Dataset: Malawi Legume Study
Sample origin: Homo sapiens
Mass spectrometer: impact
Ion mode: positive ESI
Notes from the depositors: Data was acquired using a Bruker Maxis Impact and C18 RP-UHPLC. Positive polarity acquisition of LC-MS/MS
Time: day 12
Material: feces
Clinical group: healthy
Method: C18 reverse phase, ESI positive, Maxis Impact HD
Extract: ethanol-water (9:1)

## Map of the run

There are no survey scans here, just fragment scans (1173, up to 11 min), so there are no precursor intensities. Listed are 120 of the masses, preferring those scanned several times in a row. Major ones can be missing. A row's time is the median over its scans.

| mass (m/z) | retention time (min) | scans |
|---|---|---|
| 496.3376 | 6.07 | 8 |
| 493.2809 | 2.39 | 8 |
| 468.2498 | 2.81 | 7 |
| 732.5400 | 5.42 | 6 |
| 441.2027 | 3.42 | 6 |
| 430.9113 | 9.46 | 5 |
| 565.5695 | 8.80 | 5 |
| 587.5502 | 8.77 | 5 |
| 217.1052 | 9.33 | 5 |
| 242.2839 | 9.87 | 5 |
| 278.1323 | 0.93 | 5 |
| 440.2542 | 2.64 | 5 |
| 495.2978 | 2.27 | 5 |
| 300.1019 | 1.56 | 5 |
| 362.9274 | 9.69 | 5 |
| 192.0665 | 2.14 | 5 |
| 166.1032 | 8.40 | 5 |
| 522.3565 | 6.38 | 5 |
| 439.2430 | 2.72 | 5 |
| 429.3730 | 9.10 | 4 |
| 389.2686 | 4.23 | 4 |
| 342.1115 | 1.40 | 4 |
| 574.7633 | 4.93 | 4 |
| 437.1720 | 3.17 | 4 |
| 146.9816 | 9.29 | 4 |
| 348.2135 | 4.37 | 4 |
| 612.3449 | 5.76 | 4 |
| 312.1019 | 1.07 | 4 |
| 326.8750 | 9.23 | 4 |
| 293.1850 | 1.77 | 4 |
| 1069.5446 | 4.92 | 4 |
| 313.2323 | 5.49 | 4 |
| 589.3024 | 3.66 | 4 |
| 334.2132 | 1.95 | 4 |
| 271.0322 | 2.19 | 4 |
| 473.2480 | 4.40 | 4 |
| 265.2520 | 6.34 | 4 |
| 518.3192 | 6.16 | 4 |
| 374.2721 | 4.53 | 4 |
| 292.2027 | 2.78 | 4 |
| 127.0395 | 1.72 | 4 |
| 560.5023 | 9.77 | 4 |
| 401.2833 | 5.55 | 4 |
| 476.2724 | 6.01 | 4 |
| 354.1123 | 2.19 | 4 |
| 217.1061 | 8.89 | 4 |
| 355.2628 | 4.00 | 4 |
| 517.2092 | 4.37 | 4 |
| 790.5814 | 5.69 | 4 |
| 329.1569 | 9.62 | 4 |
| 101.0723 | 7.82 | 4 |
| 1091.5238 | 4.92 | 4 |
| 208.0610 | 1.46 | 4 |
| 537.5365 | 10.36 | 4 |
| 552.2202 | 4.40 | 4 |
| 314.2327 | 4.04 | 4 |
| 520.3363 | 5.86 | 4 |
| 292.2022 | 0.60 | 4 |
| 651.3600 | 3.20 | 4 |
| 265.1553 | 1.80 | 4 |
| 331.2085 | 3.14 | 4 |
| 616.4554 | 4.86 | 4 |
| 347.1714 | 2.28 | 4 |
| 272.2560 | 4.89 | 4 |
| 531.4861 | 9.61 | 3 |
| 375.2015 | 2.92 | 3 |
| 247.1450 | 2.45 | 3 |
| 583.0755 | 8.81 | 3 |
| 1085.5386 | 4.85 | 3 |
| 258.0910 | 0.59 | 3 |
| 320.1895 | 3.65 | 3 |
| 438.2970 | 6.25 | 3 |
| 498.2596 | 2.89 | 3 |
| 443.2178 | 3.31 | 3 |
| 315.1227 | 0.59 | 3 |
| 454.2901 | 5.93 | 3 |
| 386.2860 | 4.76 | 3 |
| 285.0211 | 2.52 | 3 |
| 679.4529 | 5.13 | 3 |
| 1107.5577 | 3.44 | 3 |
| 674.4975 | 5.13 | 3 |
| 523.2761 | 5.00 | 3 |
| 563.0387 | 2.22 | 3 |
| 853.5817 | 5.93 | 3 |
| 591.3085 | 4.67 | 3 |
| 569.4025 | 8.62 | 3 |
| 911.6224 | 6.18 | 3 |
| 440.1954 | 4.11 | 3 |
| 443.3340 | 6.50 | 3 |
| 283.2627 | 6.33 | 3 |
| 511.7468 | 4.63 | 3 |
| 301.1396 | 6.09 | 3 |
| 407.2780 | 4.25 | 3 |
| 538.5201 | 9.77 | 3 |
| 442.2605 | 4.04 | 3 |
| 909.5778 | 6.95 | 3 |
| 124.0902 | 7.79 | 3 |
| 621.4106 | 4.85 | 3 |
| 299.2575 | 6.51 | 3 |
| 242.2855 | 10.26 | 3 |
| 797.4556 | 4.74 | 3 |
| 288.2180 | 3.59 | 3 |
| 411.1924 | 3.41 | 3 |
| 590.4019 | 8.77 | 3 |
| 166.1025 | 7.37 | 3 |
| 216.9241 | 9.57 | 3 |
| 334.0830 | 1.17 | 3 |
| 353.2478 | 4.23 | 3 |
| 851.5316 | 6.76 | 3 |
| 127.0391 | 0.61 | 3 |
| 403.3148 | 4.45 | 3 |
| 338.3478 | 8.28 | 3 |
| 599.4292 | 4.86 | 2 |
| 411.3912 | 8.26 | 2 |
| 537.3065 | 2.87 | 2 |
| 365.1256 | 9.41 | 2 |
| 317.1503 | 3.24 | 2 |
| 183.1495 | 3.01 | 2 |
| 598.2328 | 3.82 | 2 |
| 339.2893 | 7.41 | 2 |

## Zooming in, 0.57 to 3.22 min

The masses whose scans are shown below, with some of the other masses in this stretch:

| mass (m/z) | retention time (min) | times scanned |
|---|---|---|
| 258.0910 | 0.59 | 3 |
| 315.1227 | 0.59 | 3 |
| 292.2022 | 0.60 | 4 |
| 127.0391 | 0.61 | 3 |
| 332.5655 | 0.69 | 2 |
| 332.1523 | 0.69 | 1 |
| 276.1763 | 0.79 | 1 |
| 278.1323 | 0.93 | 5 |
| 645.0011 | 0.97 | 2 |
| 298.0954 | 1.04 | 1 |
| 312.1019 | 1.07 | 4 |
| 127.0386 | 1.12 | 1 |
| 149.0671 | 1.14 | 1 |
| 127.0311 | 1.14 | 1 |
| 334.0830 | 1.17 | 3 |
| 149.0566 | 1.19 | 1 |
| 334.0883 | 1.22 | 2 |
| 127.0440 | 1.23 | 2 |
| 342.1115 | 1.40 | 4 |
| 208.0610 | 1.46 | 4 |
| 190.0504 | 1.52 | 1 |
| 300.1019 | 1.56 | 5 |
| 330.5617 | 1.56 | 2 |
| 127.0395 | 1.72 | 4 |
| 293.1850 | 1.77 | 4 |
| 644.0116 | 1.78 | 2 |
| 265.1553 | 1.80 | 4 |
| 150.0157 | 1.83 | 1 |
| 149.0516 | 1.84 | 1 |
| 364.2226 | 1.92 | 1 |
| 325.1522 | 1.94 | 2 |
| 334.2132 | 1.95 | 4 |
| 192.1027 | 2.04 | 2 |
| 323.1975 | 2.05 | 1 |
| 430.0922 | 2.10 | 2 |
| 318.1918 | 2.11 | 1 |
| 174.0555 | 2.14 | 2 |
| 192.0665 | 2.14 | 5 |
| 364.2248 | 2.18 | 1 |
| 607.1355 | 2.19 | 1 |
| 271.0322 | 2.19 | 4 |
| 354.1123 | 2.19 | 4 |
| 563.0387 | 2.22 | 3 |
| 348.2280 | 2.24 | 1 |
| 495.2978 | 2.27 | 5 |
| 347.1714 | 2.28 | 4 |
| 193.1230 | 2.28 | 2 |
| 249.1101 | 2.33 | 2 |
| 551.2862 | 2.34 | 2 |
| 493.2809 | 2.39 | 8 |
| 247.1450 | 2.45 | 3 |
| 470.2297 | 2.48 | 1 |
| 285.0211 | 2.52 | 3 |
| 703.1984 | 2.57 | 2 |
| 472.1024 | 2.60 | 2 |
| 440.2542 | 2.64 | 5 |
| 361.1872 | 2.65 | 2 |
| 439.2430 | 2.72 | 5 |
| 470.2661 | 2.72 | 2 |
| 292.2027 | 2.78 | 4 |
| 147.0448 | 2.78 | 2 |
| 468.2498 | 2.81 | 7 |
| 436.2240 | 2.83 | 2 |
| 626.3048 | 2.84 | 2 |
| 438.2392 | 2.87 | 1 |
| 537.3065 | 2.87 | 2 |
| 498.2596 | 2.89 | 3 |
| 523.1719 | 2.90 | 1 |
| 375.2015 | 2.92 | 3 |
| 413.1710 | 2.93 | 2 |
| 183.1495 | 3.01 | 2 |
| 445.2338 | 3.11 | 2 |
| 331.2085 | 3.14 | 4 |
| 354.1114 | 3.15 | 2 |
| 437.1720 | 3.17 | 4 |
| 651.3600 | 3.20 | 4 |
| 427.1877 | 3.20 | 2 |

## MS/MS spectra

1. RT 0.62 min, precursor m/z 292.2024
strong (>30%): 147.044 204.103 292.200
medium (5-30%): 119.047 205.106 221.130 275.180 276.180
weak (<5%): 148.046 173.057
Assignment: C16H26N3O2+; most likely C16H25N3O2 as [M+H]+. No structure assigned. Likely class: Benzene and substituted derivatives.
Peak assignments:
292.200 C16H26N3O2+ precursor
221.130 C12H17N2O2+ (loss of C4H9N)
204.103 C12H14NO2+ (loss of C4H12N2)
147.044 C9H7O2+
Possible structures for C16H25N3O2 [M+H]+ (probability):
NCCCCNCCCNC(=O)C=Cc1ccc(O)cc1 (in silico) (0.11)
p-Coumaroyl spermidine, NCCCNCCCCNC(=O)C=Cc1ccc(O)cc1 (0.06)
CC(=O)c1cccc(C(=O)NCCCNCCCCN)c1 (in silico) (0.03)
none of these (0.80)

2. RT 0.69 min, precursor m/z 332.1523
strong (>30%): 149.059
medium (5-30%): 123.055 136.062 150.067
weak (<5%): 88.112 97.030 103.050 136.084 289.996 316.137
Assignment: Ion formula C18H22NO5+; adduct and structure open. Likely class: Benzene and substituted derivatives.
Peak assignments:
149.059 C9H9O2+

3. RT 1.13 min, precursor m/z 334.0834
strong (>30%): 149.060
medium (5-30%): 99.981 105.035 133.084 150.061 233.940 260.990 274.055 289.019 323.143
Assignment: Ion formula probably C13H17N3NaO4S+. Another ion of the same compound would help confirm this.
Peak assignments:
149.060 C9H9O2+
105.035 C7H5O+

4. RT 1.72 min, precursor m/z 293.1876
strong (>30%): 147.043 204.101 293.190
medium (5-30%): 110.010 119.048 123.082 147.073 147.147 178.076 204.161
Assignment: Formula candidates: C16H25N2O3+ 0.15. Small ions: 123.082 C8H11O+.

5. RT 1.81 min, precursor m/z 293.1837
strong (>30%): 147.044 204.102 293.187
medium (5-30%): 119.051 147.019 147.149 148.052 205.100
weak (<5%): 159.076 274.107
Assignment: Ion formula probably C16H25N2O3+. A better scan would help confirm this.
Peak assignments:
293.187 C16H25N2O3+ precursor
204.102 C12H14NO2+ (loss of C4H11NO)
159.076 C6H11N2O3+
147.149 C7H19N2O+
147.044 C9H7O2+

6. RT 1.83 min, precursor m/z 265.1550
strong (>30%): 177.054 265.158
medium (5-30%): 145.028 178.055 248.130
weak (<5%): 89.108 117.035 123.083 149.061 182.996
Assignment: Tentative: Feruloylputrescine (C14H20N2O3, [M+H]+), COc1cc(C=CC(=O)NCCCCN)ccc1O, or a close isomer. Belongs to Cinnamic acids and derivatives.
Peak assignments:
265.158 C14H21N2O3+ precursor
248.130 C14H18NO3+ (loss of NH3)
177.054 C10H9O3+ (loss of C4H12N2)
145.028 C9H5O2+
89.108 C4H13N2+

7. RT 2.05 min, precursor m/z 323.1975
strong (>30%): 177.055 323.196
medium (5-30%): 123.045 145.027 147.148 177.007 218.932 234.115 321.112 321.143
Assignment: Small ions: 147.148 C7H19N2O+, 123.045 C7H7O2+.

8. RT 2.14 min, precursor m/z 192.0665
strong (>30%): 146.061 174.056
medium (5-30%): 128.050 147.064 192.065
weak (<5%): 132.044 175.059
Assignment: Ion formula C10H10NO3+; adduct and structure open. Likely class: Indoles and derivatives.
Peak assignments:
192.065 C10H10NO3+ precursor
174.056 C10H8NO2+ (loss of H2O)
146.061 C9H8NO+ (loss of CH2O2)
128.050 C9H6N+ (loss of CH2O2 + H2O)

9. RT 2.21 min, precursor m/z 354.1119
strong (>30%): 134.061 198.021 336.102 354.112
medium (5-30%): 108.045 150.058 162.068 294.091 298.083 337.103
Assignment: Ion formula probably C15H20N3O5S+.
Peak assignments:
354.112 C15H20N3O5S+ precursor
336.102 C15H18N3O4S+ (loss of H2O)
294.091 C13H16N3O3S+ (loss of C2H4O2)
198.021 C8H8NO3S+
162.068 C5H12N3OS+
150.058 C5H12NO2S+
134.061 C8H8NO+
108.045 C6H6NO+

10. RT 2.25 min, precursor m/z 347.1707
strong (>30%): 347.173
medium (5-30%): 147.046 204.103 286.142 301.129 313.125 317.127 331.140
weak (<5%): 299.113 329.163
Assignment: Mass differences fit C2H6O to 301.129.

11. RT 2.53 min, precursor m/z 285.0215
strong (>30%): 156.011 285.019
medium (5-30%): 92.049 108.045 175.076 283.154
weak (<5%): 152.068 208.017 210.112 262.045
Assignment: Tentatively Sulfaclozine, Nc1ccc(S(=O)(=O)Nc2cncc(Cl)n2)cc1 (C10H9ClN4O2S, [M+H]+). Likely class: Benzene and substituted derivatives. A better scan would help confirm this.
Peak assignments:
285.019 C10H10ClN4O2S+ precursor
156.011 C6H6NO2S+
108.045 C6H6NO+
92.049 C6H6N+
Possible structures for C10H9ClN4O2S [M+H]+ (probability):
Sulfaclozine, Nc1ccc(S(=O)(=O)Nc2cncc(Cl)n2)cc1 (0.52)
Sulfachloropyridazine, Nc1ccc(S(=O)(=O)Nc2ccc(Cl)nn2)cc1 (0.34)
none of these (0.14)

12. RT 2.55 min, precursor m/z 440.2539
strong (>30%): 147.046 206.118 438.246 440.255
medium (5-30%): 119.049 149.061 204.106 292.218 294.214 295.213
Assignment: Ion formula C25H34N3O4+; adduct and structure open. A better scan would help confirm this.

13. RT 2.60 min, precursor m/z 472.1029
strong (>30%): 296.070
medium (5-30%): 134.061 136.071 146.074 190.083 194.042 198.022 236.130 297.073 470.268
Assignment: C18H22N3O10S+; most likely C18H21N3O10S as [M+H]+. No structure assigned. A better scan would help confirm this.
Peak assignments:
296.070 C12H14N3O4S+
236.130 C13H18NO3+
198.022 C8H8NO3S+
190.083 C6H12N3O4+
146.074 C5H12N3S+
136.071 C3H10N3O3+
134.061 C8H8NO+
Possible structures for C18H21N3O10S [M+H]+ (probability):
CC(=O)Nc1ccc(S(=O)(=O)N(c2cc(C)on2)C2OC(C(=O)O)C(O)C(O)C2O)cc1 (in silico) (0.15)
CC(=O)Nc1ccc(S(=O)(=O)Nc2cc(CC3OC(C(=O)O)C(O)C(O)C3O)on2)cc1 (in silico) (0.03)
none of these (0.82)

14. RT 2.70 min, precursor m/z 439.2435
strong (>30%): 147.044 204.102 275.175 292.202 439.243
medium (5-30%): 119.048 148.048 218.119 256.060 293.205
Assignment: [M+H]+ of C25H31N3O4; probably Dicoumaroyl Spermidine, O=C(C=Cc1ccc(O)cc1)NCCCCNCCCNC(=O)C=Cc1ccc(O)cc1 or a near isomer. What was isolated is the M+1 isotope of that ion.

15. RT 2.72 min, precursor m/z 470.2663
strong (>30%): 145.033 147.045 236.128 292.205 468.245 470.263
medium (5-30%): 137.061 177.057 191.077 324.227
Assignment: C26H36N3O5+; most likely C26H35N3O5 as [M+H]+. No structure assigned. A better scan would help confirm this.
Peak assignments:
470.263 C26H36N3O5+ precursor
324.227 C17H30N3O3+
292.205 C21H26N+
236.128 C13H18NO3+
147.045 C9H7O2+

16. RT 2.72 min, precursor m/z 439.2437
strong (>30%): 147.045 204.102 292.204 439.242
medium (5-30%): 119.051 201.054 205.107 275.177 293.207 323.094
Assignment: [M+H]+ of C25H31N3O4; a weak lead is Dicoumaroyl Spermidine, O=C(C=Cc1ccc(O)cc1)NCCCCNCCCNC(=O)C=Cc1ccc(O)cc1 or something close to it. What was isolated is the M+1 isotope of that ion.

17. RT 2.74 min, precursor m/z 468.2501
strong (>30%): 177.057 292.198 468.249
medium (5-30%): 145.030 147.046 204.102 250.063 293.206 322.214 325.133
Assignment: [M+H]+ of C26H33N3O5; a weak lead is COc1cc(C=CC(=O)NCCCCNCCCNC(=O)C=Cc2ccc(O)cc2)ccc1O or something close to it.
Peak assignments:
468.249 C26H34N3O5+ precursor
322.214 C17H28N3O3+
204.102 C12H14NO2+
145.030 C9H5O2+
Possible structures for C26H33N3O5 [M+H]+ (probability):
COc1cc(C=CC(=O)NCCCCNCCCNC(=O)C=Cc2ccc(O)cc2)ccc1O (0.24)
COc1cc(C=CC(=O)N(CCCCN)CCCNC(=O)C=Cc2ccc(O)cc2)ccc1O (0.12)
COc1cc(C=CC(=O)N(CCCN)CCCCNC(=O)C=Cc2ccc(O)cc2)ccc1O (0.10)
COc1cc(C=CC(=O)NCCCN(CCCCN)C(=O)C=Cc2ccc(O)cc2)ccc1O (0.06)
COc1cc(C=CC(=O)NCCCCN(CCCN)C(=O)C=Cc2ccc(O)cc2)ccc1O (0.06)
none of these (0.42)

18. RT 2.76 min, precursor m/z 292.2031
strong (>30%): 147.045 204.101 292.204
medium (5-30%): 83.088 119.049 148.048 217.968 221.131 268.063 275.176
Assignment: Ion formula probably C16H26N3O2+. May be an in-source fragment.
Peak assignments:
292.204 C16H26N3O2+ precursor
275.176 C16H23N2O2+ (loss of NH3)
204.101 C12H14NO2+ (loss of C4H12N2)
147.045 C9H7O2+
119.049 C8H7O+

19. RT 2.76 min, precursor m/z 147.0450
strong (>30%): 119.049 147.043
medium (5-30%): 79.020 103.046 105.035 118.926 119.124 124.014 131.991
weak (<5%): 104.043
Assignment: Ion formula probably C9H7O2+. May be an in-source fragment.
Peak assignments:
147.043 C9H7O2+ precursor
119.049 C8H7O+ (loss of CO)
105.035 C7H5O+ (loss of C2H2O)

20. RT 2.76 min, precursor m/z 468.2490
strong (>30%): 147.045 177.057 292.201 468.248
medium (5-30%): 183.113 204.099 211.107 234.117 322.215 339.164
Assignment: [M+H]+ of C26H33N3O5; a weak lead is COc1cc(C=CC(=O)NCCCCNCCCNC(=O)C=Cc2ccc(O)cc2)ccc1O or something close to it.
Peak assignments:
468.248 C26H34N3O5+ precursor
292.201 C16H26N3O2+
211.107 C10H15N2O3+
183.113 C9H15N2O2+
147.045 C9H7O2+
Possible structures for C26H33N3O5 [M+H]+ (probability):
COc1cc(C=CC(=O)NCCCCNCCCNC(=O)C=Cc2ccc(O)cc2)ccc1O (0.36)
COc1cc(C=CC(=O)NCCCNCCCCNC(=O)C=Cc2ccc(O)cc2)ccc1O (0.14)
COc1cc(C=CC(=O)N(CCCN)CCCCNC(=O)C=Cc2ccc(O)cc2)ccc1O (0.09)
COc1cc(C=CC(=O)NCCCN(CCCCN)C(=O)C=Cc2ccc(O)cc2)ccc1O (0.06)
COc1cc(C=CC(=O)NCCCCN(CCCN)C(=O)C=Cc2ccc(O)cc2)ccc1O (0.05)
none of these (0.30)

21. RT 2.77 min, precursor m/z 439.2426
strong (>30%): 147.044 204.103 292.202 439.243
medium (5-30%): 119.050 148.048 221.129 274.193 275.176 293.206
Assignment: [M+H]+ of C25H31N3O4; a weak lead is Dicoumaroyl Spermidine, O=C(C=Cc1ccc(O)cc1)NCCCCNCCCNC(=O)C=Cc1ccc(O)cc1 or something close to it. What was isolated is the M+1 isotope of that ion.

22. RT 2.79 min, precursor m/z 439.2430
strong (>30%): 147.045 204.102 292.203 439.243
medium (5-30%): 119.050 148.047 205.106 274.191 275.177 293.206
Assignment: [M+H]+ of C25H31N3O4; probably Dicoumaroyl Spermidine, O=C(C=Cc1ccc(O)cc1)NCCCCNCCCNC(=O)C=Cc1ccc(O)cc1 or a near isomer. What was isolated is the M+1 isotope of that ion.

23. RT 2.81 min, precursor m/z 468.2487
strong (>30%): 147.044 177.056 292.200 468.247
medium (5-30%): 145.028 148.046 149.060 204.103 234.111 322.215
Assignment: Ion formula C26H34N3O5+; adduct and structure open. Likely class: Cinnamic acids and derivatives.
Peak assignments:
468.247 C26H34N3O5+ precursor
292.200 C16H26N3O2+
234.111 C13H16NO3+
204.103 C12H14NO2+
177.056 C10H9O3+
149.060 C9H9O2+
147.044 C9H7O2+
145.028 C9H5O2+

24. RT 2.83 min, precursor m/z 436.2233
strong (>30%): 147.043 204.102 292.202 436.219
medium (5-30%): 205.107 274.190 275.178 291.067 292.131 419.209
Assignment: Ion formula C25H30N3O4+; adduct and structure open.
Peak assignments:
436.219 C25H30N3O4+ precursor
291.067 C18H11O4+
274.190 C16H24N3O+
204.102 C12H14NO2+
147.043 C9H7O2+

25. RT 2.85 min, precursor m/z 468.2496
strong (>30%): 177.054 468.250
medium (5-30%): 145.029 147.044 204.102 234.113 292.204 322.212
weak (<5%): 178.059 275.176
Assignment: [M+H]+ of C26H33N3O5; a weak lead is COc1cc(C=CC(=O)NCCCCN(CCCN)C(=O)C=Cc2ccc(O)cc2)ccc1O or something close to it. Likely class: Cinnamic acids and derivatives.
Peak assignments:
468.250 C26H34N3O5+ precursor
322.212 C17H28N3O3+
275.176 C16H23N2O2+
234.113 C13H16NO3+
204.102 C12H14NO2+
177.054 C10H9O3+
147.044 C9H7O2+
145.029 C9H5O2+
Possible structures for C26H33N3O5 [M+H]+ (probability):
COc1cc(C=CC(=O)NCCCCN(CCCN)C(=O)C=Cc2ccc(O)cc2)ccc1O (0.12)
COc1cc(C=CC(=O)NCCCCNCCCNC(=O)C=Cc2ccc(O)cc2)ccc1O (0.11)
COc1cc(C=CC(=O)N(CCCCN)CCCNC(=O)C=Cc2ccc(O)cc2)ccc1O (0.10)
COc1cc(C=CC(=O)NCCCNCCCCNC(=O)C=Cc2ccc(O)cc2)ccc1O (0.05)
none of these (0.62)

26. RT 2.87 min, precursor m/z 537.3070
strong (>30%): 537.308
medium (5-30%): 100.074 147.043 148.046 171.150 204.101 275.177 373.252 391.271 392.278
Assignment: Ion formula probably C30H41N4O5+.
Peak assignments:
537.308 C30H41N4O5+ precursor
391.271 C21H35N4O3+
373.252 C27H33O+
275.177 C16H23N2O2+
204.101 C12H14NO2+
171.150 C9H19N2O+
147.043 C9H7O2+

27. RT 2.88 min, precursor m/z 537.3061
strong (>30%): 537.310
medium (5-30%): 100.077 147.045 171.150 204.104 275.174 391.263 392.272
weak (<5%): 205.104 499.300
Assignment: Small ions: 100.077 C5H10NO+.

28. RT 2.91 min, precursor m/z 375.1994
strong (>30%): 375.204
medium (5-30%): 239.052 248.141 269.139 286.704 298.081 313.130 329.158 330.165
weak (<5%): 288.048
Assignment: Mass differences fit C2H6O to 329.158.

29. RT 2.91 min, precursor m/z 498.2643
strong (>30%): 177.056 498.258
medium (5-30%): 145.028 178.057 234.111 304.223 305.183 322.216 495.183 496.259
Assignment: [M+H]+ of C27H35N3O6; probably Di-feruloyl-spermidine, COc1cc(C=CC(=O)NCCCCNCCCNC(=O)C=Cc2ccc(O)c(OC)c2)ccc1O or a near isomer. A better scan would help confirm this.
Peak assignments:
498.258 C27H36N3O6+ precursor
322.216 C22H28NO+
234.111 C13H16NO3+
177.056 C10H9O3+
145.028 C9H5O2+
Possible structures for C27H35N3O6 [M+H]+ (probability):
Di-feruloyl-spermidine, COc1cc(C=CC(=O)NCCCCNCCCNC(=O)C=Cc2ccc(O)c(OC)c2)ccc1O (0.38)
COc1cc(C=CC(=O)NCCCN(CCCCN)C(=O)C=Cc2ccc(O)c(OC)c2)ccc1O (0.11)
COc1cc(C=CC(=O)NCCCCN(CCCN)C(=O)C=Cc2ccc(O)c(OC)c2)ccc1O (0.06)
COc1cc(C=CC(=O)N(CCCCNCCCN)C(=O)C=Cc2ccc(O)c(OC)c2)ccc1O (0.04)
none of these (0.41)

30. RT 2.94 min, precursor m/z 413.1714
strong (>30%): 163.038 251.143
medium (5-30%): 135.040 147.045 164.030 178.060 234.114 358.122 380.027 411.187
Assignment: C22H25N2O6+; most likely C22H24N2O6 as [M+H]+. No structure assigned.
Peak assignments:
251.143 C18H19O+
234.114 C13H16NO3+
163.038 C9H7O3+
147.045 C9H7O2+
135.040 C3H7N2O4+
Possible structures for C22H24N2O6 [M+H]+ (probability):
O=C(C=Cc1ccc(O)c(O)c1)NCCCC(NC(=O)Cc1ccccc1)C(=O)O (0.22)
Dicaffeoylputrescine, O=C(C=Cc1ccc(O)c(O)c1)NCCCCNC(=O)C=Cc1ccc(O)c(O)c1 (0.21)
NCCCCN(C(=O)C=Cc1ccc(O)c(O)c1)C(=O)C=Cc1ccc(O)c(O)c1 (0.04)
none of these (0.53)

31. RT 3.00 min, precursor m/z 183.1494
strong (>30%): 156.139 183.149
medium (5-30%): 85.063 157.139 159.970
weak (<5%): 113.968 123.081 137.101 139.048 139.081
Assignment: C10H19N2O+; most likely C10H18N2O as [M+H]+. No structure assigned. A better scan would help confirm this.
Peak assignments:
183.149 C10H19N2O+ precursor
156.139 C9H18NO+ (loss of HCN)

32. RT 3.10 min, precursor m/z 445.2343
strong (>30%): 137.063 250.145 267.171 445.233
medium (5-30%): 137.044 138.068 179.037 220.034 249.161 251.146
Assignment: C24H33N2O6+; most likely C24H32N2O6 as [M+H]+. No structure assigned.
Peak assignments:
445.233 C24H33N2O6+ precursor
267.171 C14H23N2O3+
250.145 C14H20NO3+
249.161 C14H21N2O2+
137.044 C4H9O5+
Possible structures for C24H32N2O6 [M+H]+ (probability):
JBIR-94, COc1cc(CCC(=O)NCCCCNC(=O)CCc2ccc(O)c(OC)c2)ccc1O (0.39)
none of these (0.61)

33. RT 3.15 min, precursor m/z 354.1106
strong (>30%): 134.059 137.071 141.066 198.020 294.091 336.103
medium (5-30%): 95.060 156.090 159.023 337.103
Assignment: Ion C16H13FN7O2+; neutral C16H12FN7O2, RDBE 14; structure open.
Peak assignments:
336.103 C16H11FN7O+ (loss of H2O)
294.091 C14H9FN7+ (loss of C2H4O2)
141.066 C6H9N2O2+
137.071 C7H9N2O+
95.060 C5H7N2+

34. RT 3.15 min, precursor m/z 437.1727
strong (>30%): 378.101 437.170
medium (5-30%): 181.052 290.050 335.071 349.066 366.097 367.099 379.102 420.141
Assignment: Ion formula probably C24H25N2O6+. A better scan would help confirm this.

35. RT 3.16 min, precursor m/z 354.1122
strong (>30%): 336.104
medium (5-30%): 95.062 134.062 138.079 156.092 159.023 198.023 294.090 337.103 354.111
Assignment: Mass differences fit H2O to 336.104, C2H4O2 to 294.090. Small ions: 95.062 C5H7N2+.

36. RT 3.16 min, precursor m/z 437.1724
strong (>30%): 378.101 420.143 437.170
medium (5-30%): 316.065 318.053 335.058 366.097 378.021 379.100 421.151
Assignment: Ion formula probably C24H25N2O6+. A better scan would help confirm this.

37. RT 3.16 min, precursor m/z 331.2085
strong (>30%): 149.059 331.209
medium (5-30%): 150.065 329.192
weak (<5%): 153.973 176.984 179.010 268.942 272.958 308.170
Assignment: Not annotated.

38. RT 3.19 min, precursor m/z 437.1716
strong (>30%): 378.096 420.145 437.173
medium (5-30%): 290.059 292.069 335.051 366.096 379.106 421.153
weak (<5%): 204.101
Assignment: Ion formula probably C24H25N2O6+.
Peak assignments:
437.173 C24H25N2O6+ precursor
420.145 C24H22NO6+ (loss of NH3)
378.096 C21H16NO6+ (loss of C3H9N)
366.096 C20H16NO6+ (loss of C4H9N)
204.101 C12H14NO2+

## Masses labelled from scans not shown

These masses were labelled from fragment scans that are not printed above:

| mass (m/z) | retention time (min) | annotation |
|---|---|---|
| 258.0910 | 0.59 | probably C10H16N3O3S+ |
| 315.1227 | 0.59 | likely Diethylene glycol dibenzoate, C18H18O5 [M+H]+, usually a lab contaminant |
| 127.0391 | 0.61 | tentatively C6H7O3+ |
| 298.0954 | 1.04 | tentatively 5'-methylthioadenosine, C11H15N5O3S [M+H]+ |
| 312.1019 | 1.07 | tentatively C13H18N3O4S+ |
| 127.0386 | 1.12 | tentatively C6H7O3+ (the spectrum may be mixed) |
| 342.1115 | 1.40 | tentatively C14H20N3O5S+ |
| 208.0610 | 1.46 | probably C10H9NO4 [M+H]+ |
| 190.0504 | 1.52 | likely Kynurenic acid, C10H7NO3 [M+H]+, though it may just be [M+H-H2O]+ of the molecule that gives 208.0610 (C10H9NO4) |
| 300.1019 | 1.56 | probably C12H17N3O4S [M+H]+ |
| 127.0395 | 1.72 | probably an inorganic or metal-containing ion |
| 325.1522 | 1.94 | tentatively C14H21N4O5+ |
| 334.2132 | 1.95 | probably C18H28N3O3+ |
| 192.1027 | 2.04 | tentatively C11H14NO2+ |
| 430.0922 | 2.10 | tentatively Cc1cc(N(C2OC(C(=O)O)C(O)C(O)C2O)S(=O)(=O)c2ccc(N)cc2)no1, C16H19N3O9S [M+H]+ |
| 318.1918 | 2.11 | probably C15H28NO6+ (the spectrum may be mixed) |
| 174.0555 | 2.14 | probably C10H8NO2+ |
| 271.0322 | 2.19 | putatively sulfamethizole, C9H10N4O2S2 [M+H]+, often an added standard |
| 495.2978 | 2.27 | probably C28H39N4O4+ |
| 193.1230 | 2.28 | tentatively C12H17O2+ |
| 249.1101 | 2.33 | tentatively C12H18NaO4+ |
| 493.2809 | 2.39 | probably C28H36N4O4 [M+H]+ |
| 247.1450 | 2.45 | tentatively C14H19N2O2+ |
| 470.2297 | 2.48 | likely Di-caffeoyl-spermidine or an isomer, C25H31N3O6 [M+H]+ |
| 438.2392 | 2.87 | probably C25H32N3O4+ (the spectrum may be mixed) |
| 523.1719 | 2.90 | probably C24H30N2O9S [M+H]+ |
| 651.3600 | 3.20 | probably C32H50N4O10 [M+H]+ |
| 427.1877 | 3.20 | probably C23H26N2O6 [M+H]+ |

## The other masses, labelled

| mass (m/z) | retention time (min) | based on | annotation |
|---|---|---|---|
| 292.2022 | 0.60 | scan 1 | probably C16H25N3O2 [M+H]+ |
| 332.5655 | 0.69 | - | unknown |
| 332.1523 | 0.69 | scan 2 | C18H22NO5+ |
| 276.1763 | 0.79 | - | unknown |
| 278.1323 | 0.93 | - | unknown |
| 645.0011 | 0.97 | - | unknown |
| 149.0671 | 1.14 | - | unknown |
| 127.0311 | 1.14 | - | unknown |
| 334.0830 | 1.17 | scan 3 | tentatively C13H17N3NaO4S+ |
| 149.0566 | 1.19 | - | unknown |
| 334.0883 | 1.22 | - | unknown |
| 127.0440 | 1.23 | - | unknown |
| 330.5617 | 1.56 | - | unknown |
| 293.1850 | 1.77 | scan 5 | tentatively C16H25N2O3+ |
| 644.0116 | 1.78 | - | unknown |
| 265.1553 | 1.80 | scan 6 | tentatively Feruloylputrescine or an isomer, C14H20N2O3 [M+H]+ |
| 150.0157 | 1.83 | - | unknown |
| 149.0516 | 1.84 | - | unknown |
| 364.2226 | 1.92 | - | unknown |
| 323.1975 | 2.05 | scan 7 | unknown |
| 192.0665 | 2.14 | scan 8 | C10H10NO3+ |
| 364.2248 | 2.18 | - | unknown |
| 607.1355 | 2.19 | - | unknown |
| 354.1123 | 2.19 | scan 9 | tentatively C15H20N3O5S+ |
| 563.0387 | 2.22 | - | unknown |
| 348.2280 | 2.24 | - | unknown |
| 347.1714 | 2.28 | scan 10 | unknown |
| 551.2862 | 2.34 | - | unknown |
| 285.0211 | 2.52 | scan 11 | tentatively Sulfaclozine, C10H9ClN4O2S [M+H]+, often an added standard |
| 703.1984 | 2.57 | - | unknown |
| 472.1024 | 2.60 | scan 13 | probably C18H21N3O10S [M+H]+ |
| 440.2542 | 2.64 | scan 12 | probably C25H34N3O4+ |
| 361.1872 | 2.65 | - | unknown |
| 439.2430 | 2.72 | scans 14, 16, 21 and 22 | perhaps an isotope peak of C25H32N3O4+ |
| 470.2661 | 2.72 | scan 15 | probably C26H35N3O5 [M+H]+ |
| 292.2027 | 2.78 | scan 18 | tentatively C16H26N3O2+ |
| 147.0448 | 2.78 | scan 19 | tentatively C9H7O2+ |
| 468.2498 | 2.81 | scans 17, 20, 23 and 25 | tentatively COc1cc(C=CC(=O)NCCCCNCCCNC(=O)C=Cc2ccc(O)cc2)ccc1O or an isomer, C26H33N3O5 [M+H]+ |
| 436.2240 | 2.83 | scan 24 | C25H30N3O4+ |
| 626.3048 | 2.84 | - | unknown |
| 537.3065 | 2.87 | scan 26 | tentatively C30H41N4O5+ |
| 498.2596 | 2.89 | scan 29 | likely Di-feruloyl-spermidine or an isomer, C27H35N3O6 [M+H]+ |
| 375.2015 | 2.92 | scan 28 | unknown |
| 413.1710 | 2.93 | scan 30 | probably C22H24N2O6 [M+H]+ |
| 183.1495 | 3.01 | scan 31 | probably C10H18N2O [M+H]+ |
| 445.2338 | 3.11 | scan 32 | probably C24H32N2O6 [M+H]+ |
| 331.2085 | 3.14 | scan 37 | unknown |
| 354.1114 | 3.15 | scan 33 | C16H13FN7O2+ |
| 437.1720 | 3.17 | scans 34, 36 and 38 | tentatively C24H25N2O6+ |